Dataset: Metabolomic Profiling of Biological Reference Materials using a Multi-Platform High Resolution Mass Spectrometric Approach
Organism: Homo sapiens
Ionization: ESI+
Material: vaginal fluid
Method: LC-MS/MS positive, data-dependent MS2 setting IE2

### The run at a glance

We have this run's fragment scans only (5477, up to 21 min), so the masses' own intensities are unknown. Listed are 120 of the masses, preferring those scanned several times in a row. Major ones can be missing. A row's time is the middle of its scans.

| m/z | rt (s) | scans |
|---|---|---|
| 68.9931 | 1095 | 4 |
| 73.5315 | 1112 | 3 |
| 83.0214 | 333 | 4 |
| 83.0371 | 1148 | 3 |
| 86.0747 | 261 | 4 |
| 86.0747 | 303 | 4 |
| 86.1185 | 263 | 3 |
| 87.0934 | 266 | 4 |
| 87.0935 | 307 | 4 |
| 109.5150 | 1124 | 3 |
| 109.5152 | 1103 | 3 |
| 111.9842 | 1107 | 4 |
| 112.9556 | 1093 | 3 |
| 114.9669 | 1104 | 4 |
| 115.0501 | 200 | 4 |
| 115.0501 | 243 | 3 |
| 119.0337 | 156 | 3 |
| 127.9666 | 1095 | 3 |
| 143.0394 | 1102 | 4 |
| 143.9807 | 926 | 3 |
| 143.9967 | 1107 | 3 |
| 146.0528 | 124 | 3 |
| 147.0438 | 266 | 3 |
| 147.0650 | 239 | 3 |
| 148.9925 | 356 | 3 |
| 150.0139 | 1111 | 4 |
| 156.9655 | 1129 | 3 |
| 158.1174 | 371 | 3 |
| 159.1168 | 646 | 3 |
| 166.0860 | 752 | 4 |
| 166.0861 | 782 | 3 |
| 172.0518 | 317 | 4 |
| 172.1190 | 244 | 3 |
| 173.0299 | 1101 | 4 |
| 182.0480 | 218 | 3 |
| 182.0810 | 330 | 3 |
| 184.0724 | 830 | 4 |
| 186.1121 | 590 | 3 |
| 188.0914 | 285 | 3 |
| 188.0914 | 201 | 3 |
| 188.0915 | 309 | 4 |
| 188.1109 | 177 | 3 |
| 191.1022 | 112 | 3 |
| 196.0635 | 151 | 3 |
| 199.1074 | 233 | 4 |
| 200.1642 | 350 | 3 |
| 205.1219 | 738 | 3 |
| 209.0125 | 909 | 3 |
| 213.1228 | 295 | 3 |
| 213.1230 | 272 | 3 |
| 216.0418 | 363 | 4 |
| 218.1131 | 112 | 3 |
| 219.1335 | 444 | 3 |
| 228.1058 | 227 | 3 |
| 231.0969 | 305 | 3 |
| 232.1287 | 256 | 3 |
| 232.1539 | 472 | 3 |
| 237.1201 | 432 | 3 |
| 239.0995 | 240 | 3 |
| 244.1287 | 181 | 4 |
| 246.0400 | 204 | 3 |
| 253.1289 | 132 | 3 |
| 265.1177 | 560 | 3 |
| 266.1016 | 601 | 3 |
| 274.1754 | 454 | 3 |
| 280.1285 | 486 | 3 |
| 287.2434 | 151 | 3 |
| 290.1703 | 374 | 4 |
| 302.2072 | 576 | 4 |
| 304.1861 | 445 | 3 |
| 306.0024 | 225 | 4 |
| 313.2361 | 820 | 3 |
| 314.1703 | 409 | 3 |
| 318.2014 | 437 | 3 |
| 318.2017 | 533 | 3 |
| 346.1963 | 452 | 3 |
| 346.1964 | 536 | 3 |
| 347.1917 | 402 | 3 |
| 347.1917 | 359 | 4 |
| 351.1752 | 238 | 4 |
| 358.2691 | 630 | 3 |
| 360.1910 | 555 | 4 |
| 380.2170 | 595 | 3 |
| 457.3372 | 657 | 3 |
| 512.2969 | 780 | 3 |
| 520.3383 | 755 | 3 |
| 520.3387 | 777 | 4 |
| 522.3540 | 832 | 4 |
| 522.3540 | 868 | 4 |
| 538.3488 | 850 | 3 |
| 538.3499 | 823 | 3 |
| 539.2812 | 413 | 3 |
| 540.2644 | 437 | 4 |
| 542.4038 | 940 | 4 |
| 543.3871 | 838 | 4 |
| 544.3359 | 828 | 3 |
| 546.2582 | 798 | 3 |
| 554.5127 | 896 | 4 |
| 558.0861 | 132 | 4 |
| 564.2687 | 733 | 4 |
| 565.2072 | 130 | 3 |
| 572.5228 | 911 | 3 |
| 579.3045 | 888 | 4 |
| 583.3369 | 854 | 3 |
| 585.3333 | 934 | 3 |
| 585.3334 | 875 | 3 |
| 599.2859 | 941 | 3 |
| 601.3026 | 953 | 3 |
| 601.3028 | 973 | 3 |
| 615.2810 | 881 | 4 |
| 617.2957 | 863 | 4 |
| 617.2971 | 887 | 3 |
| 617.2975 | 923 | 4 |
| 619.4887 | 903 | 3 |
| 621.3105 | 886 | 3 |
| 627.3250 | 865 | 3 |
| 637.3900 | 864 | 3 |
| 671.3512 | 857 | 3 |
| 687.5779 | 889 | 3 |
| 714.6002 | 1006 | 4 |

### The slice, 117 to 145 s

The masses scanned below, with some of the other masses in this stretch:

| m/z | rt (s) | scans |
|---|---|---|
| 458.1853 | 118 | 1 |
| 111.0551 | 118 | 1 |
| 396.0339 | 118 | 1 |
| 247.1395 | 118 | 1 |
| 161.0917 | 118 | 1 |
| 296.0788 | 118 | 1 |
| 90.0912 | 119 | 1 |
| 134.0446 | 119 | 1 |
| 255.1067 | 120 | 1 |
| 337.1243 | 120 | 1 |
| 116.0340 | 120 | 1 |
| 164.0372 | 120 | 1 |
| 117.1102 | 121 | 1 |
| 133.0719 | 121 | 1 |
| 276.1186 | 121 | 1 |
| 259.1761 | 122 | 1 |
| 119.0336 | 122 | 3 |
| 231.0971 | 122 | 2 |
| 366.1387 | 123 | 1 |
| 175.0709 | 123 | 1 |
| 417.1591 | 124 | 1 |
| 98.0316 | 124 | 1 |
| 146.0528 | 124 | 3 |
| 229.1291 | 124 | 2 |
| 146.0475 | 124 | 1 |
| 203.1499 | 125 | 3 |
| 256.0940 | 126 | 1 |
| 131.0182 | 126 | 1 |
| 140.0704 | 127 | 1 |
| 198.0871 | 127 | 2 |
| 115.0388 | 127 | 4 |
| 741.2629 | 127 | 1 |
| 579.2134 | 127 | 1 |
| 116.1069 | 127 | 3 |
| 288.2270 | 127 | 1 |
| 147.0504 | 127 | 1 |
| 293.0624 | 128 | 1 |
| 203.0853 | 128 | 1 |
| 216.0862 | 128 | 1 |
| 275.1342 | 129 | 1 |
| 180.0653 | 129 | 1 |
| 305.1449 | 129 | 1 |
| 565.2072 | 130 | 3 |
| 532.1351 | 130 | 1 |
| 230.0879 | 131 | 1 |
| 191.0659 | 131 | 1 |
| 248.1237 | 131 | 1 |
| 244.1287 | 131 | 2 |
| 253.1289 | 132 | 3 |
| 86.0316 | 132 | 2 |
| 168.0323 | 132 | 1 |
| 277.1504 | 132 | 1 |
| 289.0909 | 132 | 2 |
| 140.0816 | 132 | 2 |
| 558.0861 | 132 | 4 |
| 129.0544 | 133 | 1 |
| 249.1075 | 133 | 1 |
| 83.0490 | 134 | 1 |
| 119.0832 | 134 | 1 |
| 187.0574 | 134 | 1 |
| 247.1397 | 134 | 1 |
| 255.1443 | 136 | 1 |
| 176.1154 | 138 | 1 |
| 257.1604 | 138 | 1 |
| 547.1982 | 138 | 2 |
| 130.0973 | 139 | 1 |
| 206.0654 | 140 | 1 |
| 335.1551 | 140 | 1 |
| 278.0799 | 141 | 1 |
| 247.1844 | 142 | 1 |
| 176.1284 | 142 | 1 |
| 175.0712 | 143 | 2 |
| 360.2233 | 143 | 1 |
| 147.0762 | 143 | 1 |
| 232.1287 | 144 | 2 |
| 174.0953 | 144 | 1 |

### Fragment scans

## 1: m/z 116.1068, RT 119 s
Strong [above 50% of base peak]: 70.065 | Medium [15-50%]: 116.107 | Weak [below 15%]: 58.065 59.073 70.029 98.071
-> The ion is C6H14NO+. Confidence 1.00.
Assigned peaks:
  58.065: C3H8N+
  70.065: C4H8N+
  116.107: C6H14NO+ (precursor)
Possible structures for C6H14NO [M]+ (probability):
  Acetonyltrimethylammonium, CC(=O)C[N+](C)(C)C: 34%
  not listed: 66%

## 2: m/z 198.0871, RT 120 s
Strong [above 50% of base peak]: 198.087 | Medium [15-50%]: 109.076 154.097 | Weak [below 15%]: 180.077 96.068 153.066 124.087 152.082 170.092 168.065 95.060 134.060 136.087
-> [M+H]+ of C8H11N3O3, probably 2-formamido-3-(3-methylimidazol-4-yl)propanoic acid, Cn1cncc1CC(NC=O)C(=O)O. Confidence 0.72. Class: Carboxylic acids and derivatives.
Assigned peaks:
  109.076: C6H9N2+
  124.087: C6H10N3+
  152.082: C7H10N3O+
  153.066: C7H9N2O2+
  154.097: C7H12N3O+
  170.092: C7H12N3O2+
  180.077: C8H10N3O2+
  198.087: C8H12N3O3+ (precursor)
Possible structures for C8H11N3O3 [M+H]+ (probability):
  2-formamido-3-(3-methylimidazol-4-yl)propanoic acid, Cn1cncc1CC(NC=O)C(=O)O: 72%
  not listed: 28%

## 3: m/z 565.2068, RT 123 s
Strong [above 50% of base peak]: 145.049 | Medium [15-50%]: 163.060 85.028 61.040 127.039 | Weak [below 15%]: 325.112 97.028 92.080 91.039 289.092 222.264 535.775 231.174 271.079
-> By mass alone: 145.049 C6H9O4+, 127.039 C6H7O3+, 97.028 C5H5O2+, 91.039 C3H7O3+, 85.028 C4H5O2+.

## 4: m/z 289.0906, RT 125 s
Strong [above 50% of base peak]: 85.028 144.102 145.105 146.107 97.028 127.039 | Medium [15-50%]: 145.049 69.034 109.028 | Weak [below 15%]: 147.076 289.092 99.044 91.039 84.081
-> Tentative composition C12H17O8+. Confidence 0.72.
Assigned peaks:
  69.034: C4H5O+
  85.028: C4H5O2+
  91.039: C3H7O3+
  97.028: C5H5O2+
  99.044: C5H7O2+
  109.028: C6H5O2+
  127.039: C6H7O3+
  145.049: C6H9O4+
  289.092: C12H17O8+ (precursor)

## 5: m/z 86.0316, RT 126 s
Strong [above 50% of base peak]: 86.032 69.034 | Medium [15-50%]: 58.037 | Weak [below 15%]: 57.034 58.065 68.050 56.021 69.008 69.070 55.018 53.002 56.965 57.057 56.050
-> Neutral losses: CO to 58.037.

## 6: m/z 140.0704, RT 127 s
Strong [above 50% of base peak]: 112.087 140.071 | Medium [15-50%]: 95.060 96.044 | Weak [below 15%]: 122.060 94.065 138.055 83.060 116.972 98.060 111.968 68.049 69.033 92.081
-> Likely formula C7H9NO2 ([M+H]+, ion C7H10NO2+).

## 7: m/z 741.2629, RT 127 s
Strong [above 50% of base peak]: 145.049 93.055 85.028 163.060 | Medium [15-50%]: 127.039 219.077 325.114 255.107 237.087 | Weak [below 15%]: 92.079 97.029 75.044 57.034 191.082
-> By mass alone: 163.060 C6H11O5+, 145.049 C6H9O4+, 127.039 C6H7O3+, 97.029 C5H5O2+, 93.055 C3H9O3+, 85.028 C4H5O2+, 75.044 C3H7O2+, 57.034 C3H5O+. Commonly read as 163.060 (hexose oxonium), though other structures fit. Tentative formulas, best first: C40H41N2O12+ 0.15.

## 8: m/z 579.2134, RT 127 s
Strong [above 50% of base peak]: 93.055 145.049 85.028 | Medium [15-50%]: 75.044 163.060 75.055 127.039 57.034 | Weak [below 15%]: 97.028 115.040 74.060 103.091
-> The ion is C21H39O18+. Confidence 0.92. Class: Glycerolipids.
Assigned peaks:
  57.034: C3H5O+
  75.044: C3H7O2+
  85.028: C4H5O2+
  93.055: C3H9O3+
  97.028: C5H5O2+
  115.040: C5H7O3+
  127.039: C6H7O3+
  145.049: C6H9O4+
  163.060: C6H11O5+

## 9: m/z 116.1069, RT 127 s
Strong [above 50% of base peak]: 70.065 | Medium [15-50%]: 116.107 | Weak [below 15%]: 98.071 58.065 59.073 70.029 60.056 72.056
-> The ion is C6H14NO+. Confidence 1.00.
Assigned peaks:
  70.065: C4H8N+
  116.107: C6H14NO+ (precursor)
Possible structures for C6H14NO [M]+ (probability):
  Acetonyltrimethylammonium, CC(=O)C[N+](C)(C)C: 34%
  not listed: 66%

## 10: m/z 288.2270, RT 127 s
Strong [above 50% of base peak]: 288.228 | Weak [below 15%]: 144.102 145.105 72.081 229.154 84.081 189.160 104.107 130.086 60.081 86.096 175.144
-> Neutral losses: C3H9N to 229.154. By mass alone: 144.102 C7H14NO2+, 130.086 C6H12NO2+, 104.107 C5H14NO+, 86.096 C5H12N+, 84.081 C5H10N+, 72.081 C4H10N+, 60.081 C3H10N+. Commonly read as 104.107 (choline), 84.081 (lysine or pipecolate immonium), though other structures fit.

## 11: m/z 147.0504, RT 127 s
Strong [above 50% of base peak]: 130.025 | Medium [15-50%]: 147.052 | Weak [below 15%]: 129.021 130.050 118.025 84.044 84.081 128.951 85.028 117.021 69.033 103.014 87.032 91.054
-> Tentative composition C5H9ClN3+. What was isolated is the M+1 isotope of that ion.

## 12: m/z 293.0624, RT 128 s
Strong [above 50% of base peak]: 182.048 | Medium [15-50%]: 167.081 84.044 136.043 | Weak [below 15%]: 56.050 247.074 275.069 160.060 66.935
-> The ion is C12H14NaO7+. Another ion of the same compound would help confirm this. Much of the strong signal is not assigned to this ion.

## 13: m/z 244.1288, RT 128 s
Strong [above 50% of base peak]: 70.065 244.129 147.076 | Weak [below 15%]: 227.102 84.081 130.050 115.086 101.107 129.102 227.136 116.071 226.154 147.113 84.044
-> [M+H]+ of C10H17N3O4; probably Pro-Gln, NC(=O)CCC(NC(=O)C1CCCN1)C(=O)O or a near isomer. Confidence 0.86. Class: Carboxylic acids and derivatives.
Assigned peaks:
  70.065: C4H8N+
  84.081: C5H10N+
  115.086: C5H11N2O+
  130.050: C5H8NO3+
  147.076: C5H11N2O3+
  227.102: C10H15N2O4+
  244.129: C10H18N3O4+ (precursor)
Possible structures for C10H17N3O4 [M+H]+ (probability):
  Pro-Gln, NC(=O)CCC(NC(=O)C1CCCN1)C(=O)O: 41%
  not listed: 59%

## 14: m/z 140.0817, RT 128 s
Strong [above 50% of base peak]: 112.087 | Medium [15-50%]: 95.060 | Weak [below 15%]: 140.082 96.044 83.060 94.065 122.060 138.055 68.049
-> Likely formula C6H9N3O ([M+H]+, ion C6H10N3O+). Confidence 0.99.
Assigned peaks:
  95.060: C5H7N2+
  96.044: C5H6NO+
  112.087: C5H10N3+
  140.082: C6H10N3O+ (precursor)
Possible structures for C6H9N3O [M+H]+ (probability):
  N-[2-(1H-imidazol-5-yl)ethyl]formamide, O=CNCCc1cnc[nH]1: 46%
  not listed: 54%

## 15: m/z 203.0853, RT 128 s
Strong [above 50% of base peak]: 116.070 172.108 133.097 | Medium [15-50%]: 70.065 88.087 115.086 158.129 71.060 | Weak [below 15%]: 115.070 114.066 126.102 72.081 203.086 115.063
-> By mass alone: 116.070 C5H10NO2+, 115.086 C5H11N2O+, 71.060 C3H7N2+, 70.065 C4H8N+. Commonly read as 70.065 (proline immonium), though other structures fit.

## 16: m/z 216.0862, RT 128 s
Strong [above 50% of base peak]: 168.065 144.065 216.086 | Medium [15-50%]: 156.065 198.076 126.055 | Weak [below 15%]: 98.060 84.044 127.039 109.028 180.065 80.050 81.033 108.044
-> Level 3: related to the [M+H-2H2O]+ ion of N-acetylglucosamine, CC(=O)NC1C(O)OC(CO)C(O)C1O, with +CH2O (+30.0106 Da). Ion formula C9H14NO5+.
Assigned peaks:
  80.050: C5H6N+
  81.033: C5H5O+
  84.044: C4H6NO+
  98.060: C5H8NO+
  108.044: C6H6NO+
  109.028: C6H5O2+
  126.055: C6H8NO2+
  127.039: C6H7O3+
  144.065: C6H10NO3+
  156.065: C7H10NO3+
  168.065: C8H10NO3+
  198.076: C9H12NO4+
  216.086: C9H14NO5+ (precursor)

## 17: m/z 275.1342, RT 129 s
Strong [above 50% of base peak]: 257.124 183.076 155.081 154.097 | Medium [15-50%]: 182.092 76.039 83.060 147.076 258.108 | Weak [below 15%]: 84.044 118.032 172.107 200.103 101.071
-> [M+H]+ of C10H18N4O5; probably Gln-Ala-Gly, CC(NC(=O)C(N)CCC(N)=O)C(=O)NCC(=O)O or a near isomer. Confidence 0.80. Class: Polypeptides.
Assigned peaks:
  76.039: C2H6NO2+
  83.060: C4H7N2+
  84.044: C4H6NO+
  101.071: C4H9N2O+
  147.076: C5H11N2O3+
  154.097: C7H12N3O+
  155.081: C7H11N2O2+
  172.107: C7H14N3O2+
  182.092: C8H12N3O2+
  183.076: C8H11N2O3+
  200.103: C8H14N3O3+
  257.124: C10H17N4O4+
  258.108: C10H16N3O5+

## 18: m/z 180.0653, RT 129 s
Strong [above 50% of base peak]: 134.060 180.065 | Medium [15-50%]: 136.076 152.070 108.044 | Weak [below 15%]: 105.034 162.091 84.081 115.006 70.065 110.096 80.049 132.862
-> Tentative composition C9H10NO3+. Another ion of the same compound would help confirm this. Confidence 0.80.
Assigned peaks:
  80.049: C5H6N+
  105.034: C7H5O+
  108.044: C6H6NO+
  134.060: C8H8NO+
  136.076: C8H10NO+
  152.070: C8H10NO2+
  180.065: C9H10NO3+ (precursor)

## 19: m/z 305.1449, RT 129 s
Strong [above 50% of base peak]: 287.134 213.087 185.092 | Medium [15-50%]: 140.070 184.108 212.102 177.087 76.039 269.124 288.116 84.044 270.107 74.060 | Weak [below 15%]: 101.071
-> Likely formula C11H20N4O6 ([M+H]+, ion C11H21N4O6+). Confidence 1.00. Class: Carboxylic acids and derivatives.
Assigned peaks:
  74.060: C3H8NO+
  76.039: C2H6NO2+
  84.044: C4H6NO+
  101.071: C4H9N2O+
  140.070: C7H10NO2+
  177.087: C6H13N2O4+
  184.108: C8H14N3O2+
  185.092: C8H13N2O3+
  212.102: C9H14N3O3+
  213.087: C9H13N2O4+
  269.124: C11H17N4O4+
  270.107: C11H16N3O5+
  287.134: C11H19N4O5+
Possible structures for C11H20N4O6 [M+H]+ (probability):
  Gln-Thr-Gly, CC(O)C(NC(=O)C(N)CCC(N)=O)C(=O)NCC(=O)O: 44%
  not listed: 56%

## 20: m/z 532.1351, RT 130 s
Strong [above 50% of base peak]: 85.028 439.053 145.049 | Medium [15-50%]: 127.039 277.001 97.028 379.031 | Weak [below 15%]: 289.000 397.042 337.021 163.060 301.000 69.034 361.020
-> By mass alone: 163.060 C6H11O5+, 145.049 C6H9O4+, 127.039 C6H7O3+, 97.028 C5H5O2+, 85.028 C4H5O2+, 69.034 C4H5O+.

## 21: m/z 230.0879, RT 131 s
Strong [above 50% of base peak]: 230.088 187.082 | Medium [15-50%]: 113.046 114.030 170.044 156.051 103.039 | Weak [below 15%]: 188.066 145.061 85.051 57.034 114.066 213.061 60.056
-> Likely formula C7H11N5O4 ([M+H]+, ion C7H12N5O4+). Confidence 0.75.
Assigned peaks:
  57.034: C3H5O+
  103.039: C4H7O3+
  114.030: C3H4N3O2+
  114.066: C4H8N3O+
  145.061: C5H9N2O3+
  187.082: C6H11N4O3+
  188.066: C6H10N3O4+
  213.061: C7H9N4O4+
  230.088: C7H12N5O4+ (precursor)

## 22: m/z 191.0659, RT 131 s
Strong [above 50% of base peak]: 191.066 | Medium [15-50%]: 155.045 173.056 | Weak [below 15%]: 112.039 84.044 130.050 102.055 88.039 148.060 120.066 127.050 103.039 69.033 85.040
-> Likely formula C6H10N2O5 ([M+H]+, ion C6H11N2O5+). Confidence 0.91.
Assigned peaks:
  69.033: C4H5O+
  84.044: C4H6NO+
  85.040: C3H5N2O+
  88.039: C3H6NO2+
  102.055: C4H8NO2+
  103.039: C4H7O3+
  112.039: C5H6NO2+
  120.066: C4H10NO3+
  127.050: C5H7N2O2+
  130.050: C5H8NO3+
  148.060: C5H10NO4+
  155.045: C6H7N2O3+
  173.056: C6H9N2O4+
  191.066: C6H11N2O5+ (precursor)

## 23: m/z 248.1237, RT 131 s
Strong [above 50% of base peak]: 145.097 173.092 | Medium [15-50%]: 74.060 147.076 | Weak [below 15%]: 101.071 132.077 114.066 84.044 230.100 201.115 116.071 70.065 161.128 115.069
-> Likely formula C9H17N3O5 ([M+H]+, ion C9H18N3O5+). Confidence 0.84.
Assigned peaks:
  74.060: C3H8NO+
  84.044: C4H6NO+
  101.071: C4H9N2O+
  114.066: C4H8N3O+
  116.071: C5H10NO2+
  132.077: C4H10N3O2+
  145.097: C6H13N2O2+
  147.076: C5H11N2O3+
  173.092: C7H13N2O3+
Possible structures for C9H17N3O5 [M+H]+ (probability):
  Thr-Ala-Gly, CC(NC(=O)C(N)C(C)O)C(=O)NCC(=O)O: 24%
  CC(CO)N(C)C(=O)NCC(=O)NCC(=O)O: 11%
  H-thr-gln-oh, CC(O)C(N)C(=O)NC(CCC(N)=O)C(=O)O: 4%
  not listed: 61%

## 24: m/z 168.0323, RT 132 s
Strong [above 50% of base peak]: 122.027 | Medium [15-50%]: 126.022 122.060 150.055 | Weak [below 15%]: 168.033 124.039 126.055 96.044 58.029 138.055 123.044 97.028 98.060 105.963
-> Tentatively N-Acetyltaurine, CC(=O)NCCS(=O)(=O)O (C4H9NO4S, [M+H]+). This scan alone may not settle the call. Confidence 0.64.
Assigned peaks:
  58.029: C2H4NO+
  122.027: C3H8NO2S+
  126.022: C2H8NO3S+
  168.033: C4H10NO4S+ (precursor)
Possible structures for C4H9NO4S [M+H]+ (probability):
  N-Acetyltaurine, CC(=O)NCCS(=O)(=O)O: 64%
  not listed: 36%

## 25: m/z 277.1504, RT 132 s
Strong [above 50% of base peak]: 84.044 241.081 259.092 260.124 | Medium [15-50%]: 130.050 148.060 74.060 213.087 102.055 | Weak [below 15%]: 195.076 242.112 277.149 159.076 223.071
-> Tentative composition C10H21N4O5+. Confidence 0.57. Class: Carboxylic acids and derivatives.
Assigned peaks:
  74.060: C3H8NO+
  84.044: C4H6NO+
  102.055: C4H8NO2+
  130.050: C5H8NO3+
  148.060: C5H10NO4+
  159.076: C6H11N2O3+
  195.076: C9H11N2O3+
  213.087: C9H13N2O4+
  242.112: C10H16N3O4+
  260.124: C10H18N3O5+
  277.149: C10H21N4O5+ (precursor)

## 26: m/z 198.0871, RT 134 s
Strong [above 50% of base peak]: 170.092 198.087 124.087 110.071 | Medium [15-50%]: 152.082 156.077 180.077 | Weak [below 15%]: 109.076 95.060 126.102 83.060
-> Likely formula C8H11N3O3 ([M+H]+, ion C8H12N3O3+). Confidence 0.99. Class: Carboxylic acids and derivatives.
Assigned peaks:
  109.076: C6H9N2+
  110.071: C5H8N3+
  124.087: C6H10N3+
  152.082: C7H10N3O+
  156.077: C6H10N3O2+
  170.092: C7H12N3O2+
  180.077: C8H10N3O2+
  198.087: C8H12N3O3+ (precursor)

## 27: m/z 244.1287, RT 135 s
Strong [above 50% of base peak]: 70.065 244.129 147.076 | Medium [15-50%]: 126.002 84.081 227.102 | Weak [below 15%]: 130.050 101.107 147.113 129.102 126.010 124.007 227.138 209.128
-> [M+H]+ of C10H17N3O4; probably Pro-Gln, NC(=O)CCC(NC(=O)C1CCCN1)C(=O)O or a near isomer. Confidence 0.82. Class: Carboxylic acids and derivatives.
Assigned peaks:
  70.065: C4H8N+
  84.081: C5H10N+
  101.107: C5H13N2+
  129.102: C6H13N2O+
  130.050: C5H8NO3+
  147.076: C5H11N2O3+
  147.113: C6H15N2O2+
  227.102: C10H15N2O4+
  244.129: C10H18N3O4+ (precursor)
Possible structures for C10H17N3O4 [M+H]+ (probability):
  Pro-Gln, NC(=O)CCC(NC(=O)C1CCCN1)C(=O)O: 39%
  not listed: 61%

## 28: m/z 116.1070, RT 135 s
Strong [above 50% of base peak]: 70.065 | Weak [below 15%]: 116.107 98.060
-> The ion is C6H14NO+. Confidence 1.00.
Assigned peaks:
  70.065: C4H8N+
  116.107: C6H14NO+ (precursor)

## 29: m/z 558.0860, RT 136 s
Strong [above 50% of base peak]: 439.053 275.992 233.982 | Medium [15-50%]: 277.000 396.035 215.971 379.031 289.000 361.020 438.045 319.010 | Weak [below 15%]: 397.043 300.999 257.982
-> Neutral losses: C6H10O5 to 396.035, C12H20O10 to 233.982.

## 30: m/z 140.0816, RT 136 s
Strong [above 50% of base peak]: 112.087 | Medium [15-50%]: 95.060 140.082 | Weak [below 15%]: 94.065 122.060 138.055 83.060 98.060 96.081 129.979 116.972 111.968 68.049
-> Likely formula C6H9N3O ([M+H]+, ion C6H10N3O+). Confidence 0.99.
Assigned peaks:
  95.060: C5H7N2+
  112.087: C5H10N3+
  140.082: C6H10N3O+ (precursor)
Possible structures for C6H9N3O [M+H]+ (probability):
  N-[2-(1H-imidazol-5-yl)ethyl]formamide, O=CNCCc1cnc[nH]1: 46%
  not listed: 54%

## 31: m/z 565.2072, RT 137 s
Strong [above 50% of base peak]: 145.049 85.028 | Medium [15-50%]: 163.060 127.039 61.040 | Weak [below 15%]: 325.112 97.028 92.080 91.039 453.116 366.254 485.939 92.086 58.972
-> Tentative composition C19H37N2O17+. Another ion of the same compound would help confirm this. Confidence 0.86.
Assigned peaks:
  85.028: C4H5O2+
  91.039: C3H7O3+
  97.028: C5H5O2+
  127.039: C6H7O3+
  145.049: C6H9O4+
  163.060: C6H11O5+
  325.112: C12H21O10+

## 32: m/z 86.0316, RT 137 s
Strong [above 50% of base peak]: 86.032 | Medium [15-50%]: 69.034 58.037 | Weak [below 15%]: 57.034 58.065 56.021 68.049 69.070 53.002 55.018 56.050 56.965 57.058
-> Neutral losses: CO to 58.037.

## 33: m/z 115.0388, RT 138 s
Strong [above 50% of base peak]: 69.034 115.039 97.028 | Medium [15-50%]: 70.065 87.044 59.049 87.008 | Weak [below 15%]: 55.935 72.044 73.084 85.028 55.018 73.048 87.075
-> Neutral losses: H2O to 97.028, CO to 87.044, C2H4 to 87.008, CH2O2 to 69.034. By mass alone: 97.028 C5H5O2+, 87.044 C4H7O2+, 87.008 C3H3O3+, 85.028 C4H5O2+, 69.034 C4H5O+, 59.049 C3H7O+, 55.018 C3H3O+.

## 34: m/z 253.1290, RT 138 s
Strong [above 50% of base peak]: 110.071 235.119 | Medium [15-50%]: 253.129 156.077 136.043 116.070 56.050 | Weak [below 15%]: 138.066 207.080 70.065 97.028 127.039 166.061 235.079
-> Tentatively Histidylproline, NC(Cc1c[nH]cn1)C(=O)N1CCCC1C(=O)O or a related isomer (C11H16N4O3, [M+H]+). Confidence 0.53. Class: Carboxylic acids and derivatives.
Assigned peaks:
  56.050: C3H6N+
  110.071: C5H8N3+
  116.070: C5H10NO2+
  138.066: C6H8N3O+
  156.077: C6H10N3O2+
  235.119: C11H15N4O2+
  253.129: C11H17N4O3+ (precursor)

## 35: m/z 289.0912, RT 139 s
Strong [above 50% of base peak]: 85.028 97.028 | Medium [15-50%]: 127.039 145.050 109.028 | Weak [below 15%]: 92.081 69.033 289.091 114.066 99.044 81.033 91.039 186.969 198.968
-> The ion is C12H17O8+. Confidence 1.00.
Assigned peaks:
  69.033: C4H5O+
  81.033: C5H5O+
  85.028: C4H5O2+
  91.039: C3H7O3+
  97.028: C5H5O2+
  99.044: C5H7O2+
  109.028: C6H5O2+
  127.039: C6H7O3+
  145.050: C6H9O4+
  289.091: C12H17O8+ (precursor)

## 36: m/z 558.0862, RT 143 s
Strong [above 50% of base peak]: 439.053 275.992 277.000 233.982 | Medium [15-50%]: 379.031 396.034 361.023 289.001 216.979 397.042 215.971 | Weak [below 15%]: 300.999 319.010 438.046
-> Neutral losses: C6H10O5 to 396.034, C12H20O10 to 233.982.

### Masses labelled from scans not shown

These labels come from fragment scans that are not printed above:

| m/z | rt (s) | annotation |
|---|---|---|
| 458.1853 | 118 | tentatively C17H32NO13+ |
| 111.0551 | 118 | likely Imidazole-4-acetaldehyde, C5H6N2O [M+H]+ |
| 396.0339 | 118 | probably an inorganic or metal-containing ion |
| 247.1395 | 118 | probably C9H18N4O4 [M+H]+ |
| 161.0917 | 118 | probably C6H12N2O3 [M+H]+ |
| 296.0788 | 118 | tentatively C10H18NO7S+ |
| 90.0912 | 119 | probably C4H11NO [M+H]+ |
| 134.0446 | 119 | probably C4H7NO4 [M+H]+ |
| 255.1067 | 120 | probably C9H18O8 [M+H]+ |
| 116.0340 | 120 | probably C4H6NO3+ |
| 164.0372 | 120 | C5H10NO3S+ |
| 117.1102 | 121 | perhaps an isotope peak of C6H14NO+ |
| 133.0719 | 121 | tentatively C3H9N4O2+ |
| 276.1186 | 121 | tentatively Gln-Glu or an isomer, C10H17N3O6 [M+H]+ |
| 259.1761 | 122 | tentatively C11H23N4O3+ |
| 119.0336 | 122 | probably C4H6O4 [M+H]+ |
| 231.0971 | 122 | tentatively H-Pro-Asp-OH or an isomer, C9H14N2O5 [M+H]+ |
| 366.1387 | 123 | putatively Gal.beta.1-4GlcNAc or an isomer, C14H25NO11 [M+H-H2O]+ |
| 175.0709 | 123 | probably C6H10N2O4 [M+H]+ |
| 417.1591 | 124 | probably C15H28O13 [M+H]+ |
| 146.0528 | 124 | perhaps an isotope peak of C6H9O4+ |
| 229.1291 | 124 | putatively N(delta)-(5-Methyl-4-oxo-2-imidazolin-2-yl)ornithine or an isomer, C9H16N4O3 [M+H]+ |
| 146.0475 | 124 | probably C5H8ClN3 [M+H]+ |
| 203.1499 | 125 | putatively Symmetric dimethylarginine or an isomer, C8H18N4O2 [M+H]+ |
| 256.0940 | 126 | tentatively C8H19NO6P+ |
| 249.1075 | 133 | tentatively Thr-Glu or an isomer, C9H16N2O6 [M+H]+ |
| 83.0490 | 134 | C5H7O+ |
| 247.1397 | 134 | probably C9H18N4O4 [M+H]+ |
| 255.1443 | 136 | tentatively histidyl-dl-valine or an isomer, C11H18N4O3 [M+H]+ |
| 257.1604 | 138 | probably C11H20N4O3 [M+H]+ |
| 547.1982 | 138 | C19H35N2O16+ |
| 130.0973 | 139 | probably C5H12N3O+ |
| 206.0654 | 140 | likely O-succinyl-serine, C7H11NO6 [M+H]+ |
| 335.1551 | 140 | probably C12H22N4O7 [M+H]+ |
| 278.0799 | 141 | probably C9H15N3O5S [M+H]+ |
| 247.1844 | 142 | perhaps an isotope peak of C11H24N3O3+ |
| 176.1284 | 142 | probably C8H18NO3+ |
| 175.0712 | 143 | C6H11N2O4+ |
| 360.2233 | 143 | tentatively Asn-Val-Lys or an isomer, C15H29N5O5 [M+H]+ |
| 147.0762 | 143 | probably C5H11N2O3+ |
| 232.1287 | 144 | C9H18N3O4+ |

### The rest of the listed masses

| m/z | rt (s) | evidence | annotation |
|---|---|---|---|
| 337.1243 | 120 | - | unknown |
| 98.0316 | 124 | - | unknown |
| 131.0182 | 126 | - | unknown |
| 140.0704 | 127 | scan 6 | probably C7H9NO2 [M+H]+ |
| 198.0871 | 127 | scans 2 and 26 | likely 2-formamido-3-(3-methylimidazol-4-yl)propanoic acid, C8H11N3O3 [M+H]+ |
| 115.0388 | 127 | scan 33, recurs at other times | unknown (perhaps background, or a peak's tail) |
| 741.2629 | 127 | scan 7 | unknown |
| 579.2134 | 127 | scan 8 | C21H39O18+ |
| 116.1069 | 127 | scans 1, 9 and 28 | C6H14NO+ |
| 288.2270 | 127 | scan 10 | unknown |
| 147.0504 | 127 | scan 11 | perhaps an isotope peak of C5H9ClN3+ |
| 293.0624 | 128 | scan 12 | probably C12H14NaO7+ (the spectrum may be mixed) |
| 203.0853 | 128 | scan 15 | unknown |
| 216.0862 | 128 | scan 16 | C9H14NO5+ |
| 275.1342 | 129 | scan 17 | likely Gln-Ala-Gly or an isomer, C10H18N4O5 [M+H]+ |
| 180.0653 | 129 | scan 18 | tentatively C9H10NO3+ |
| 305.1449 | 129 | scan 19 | probably C11H20N4O6 [M+H]+ |
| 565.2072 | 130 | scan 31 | tentatively C19H37N2O17+ |
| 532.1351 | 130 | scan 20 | unknown |
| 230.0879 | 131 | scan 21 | probably C7H11N5O4 [M+H]+ |
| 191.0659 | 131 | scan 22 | probably C6H10N2O5 [M+H]+ |
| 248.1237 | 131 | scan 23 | probably C9H17N3O5 [M+H]+ |
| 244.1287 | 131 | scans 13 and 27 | likely Pro-Gln or an isomer, C10H17N3O4 [M+H]+ |
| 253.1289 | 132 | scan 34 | tentatively Histidylproline or an isomer, C11H16N4O3 [M+H]+ |
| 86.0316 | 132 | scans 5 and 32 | unknown |
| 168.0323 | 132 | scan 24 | tentatively N-Acetyltaurine, C4H9NO4S [M+H]+ |
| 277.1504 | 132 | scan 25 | tentatively C10H21N4O5+ |
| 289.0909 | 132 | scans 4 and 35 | tentatively C12H17O8+ |
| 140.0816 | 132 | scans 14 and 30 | probably C6H9N3O [M+H]+ |
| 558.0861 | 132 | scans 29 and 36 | unknown |
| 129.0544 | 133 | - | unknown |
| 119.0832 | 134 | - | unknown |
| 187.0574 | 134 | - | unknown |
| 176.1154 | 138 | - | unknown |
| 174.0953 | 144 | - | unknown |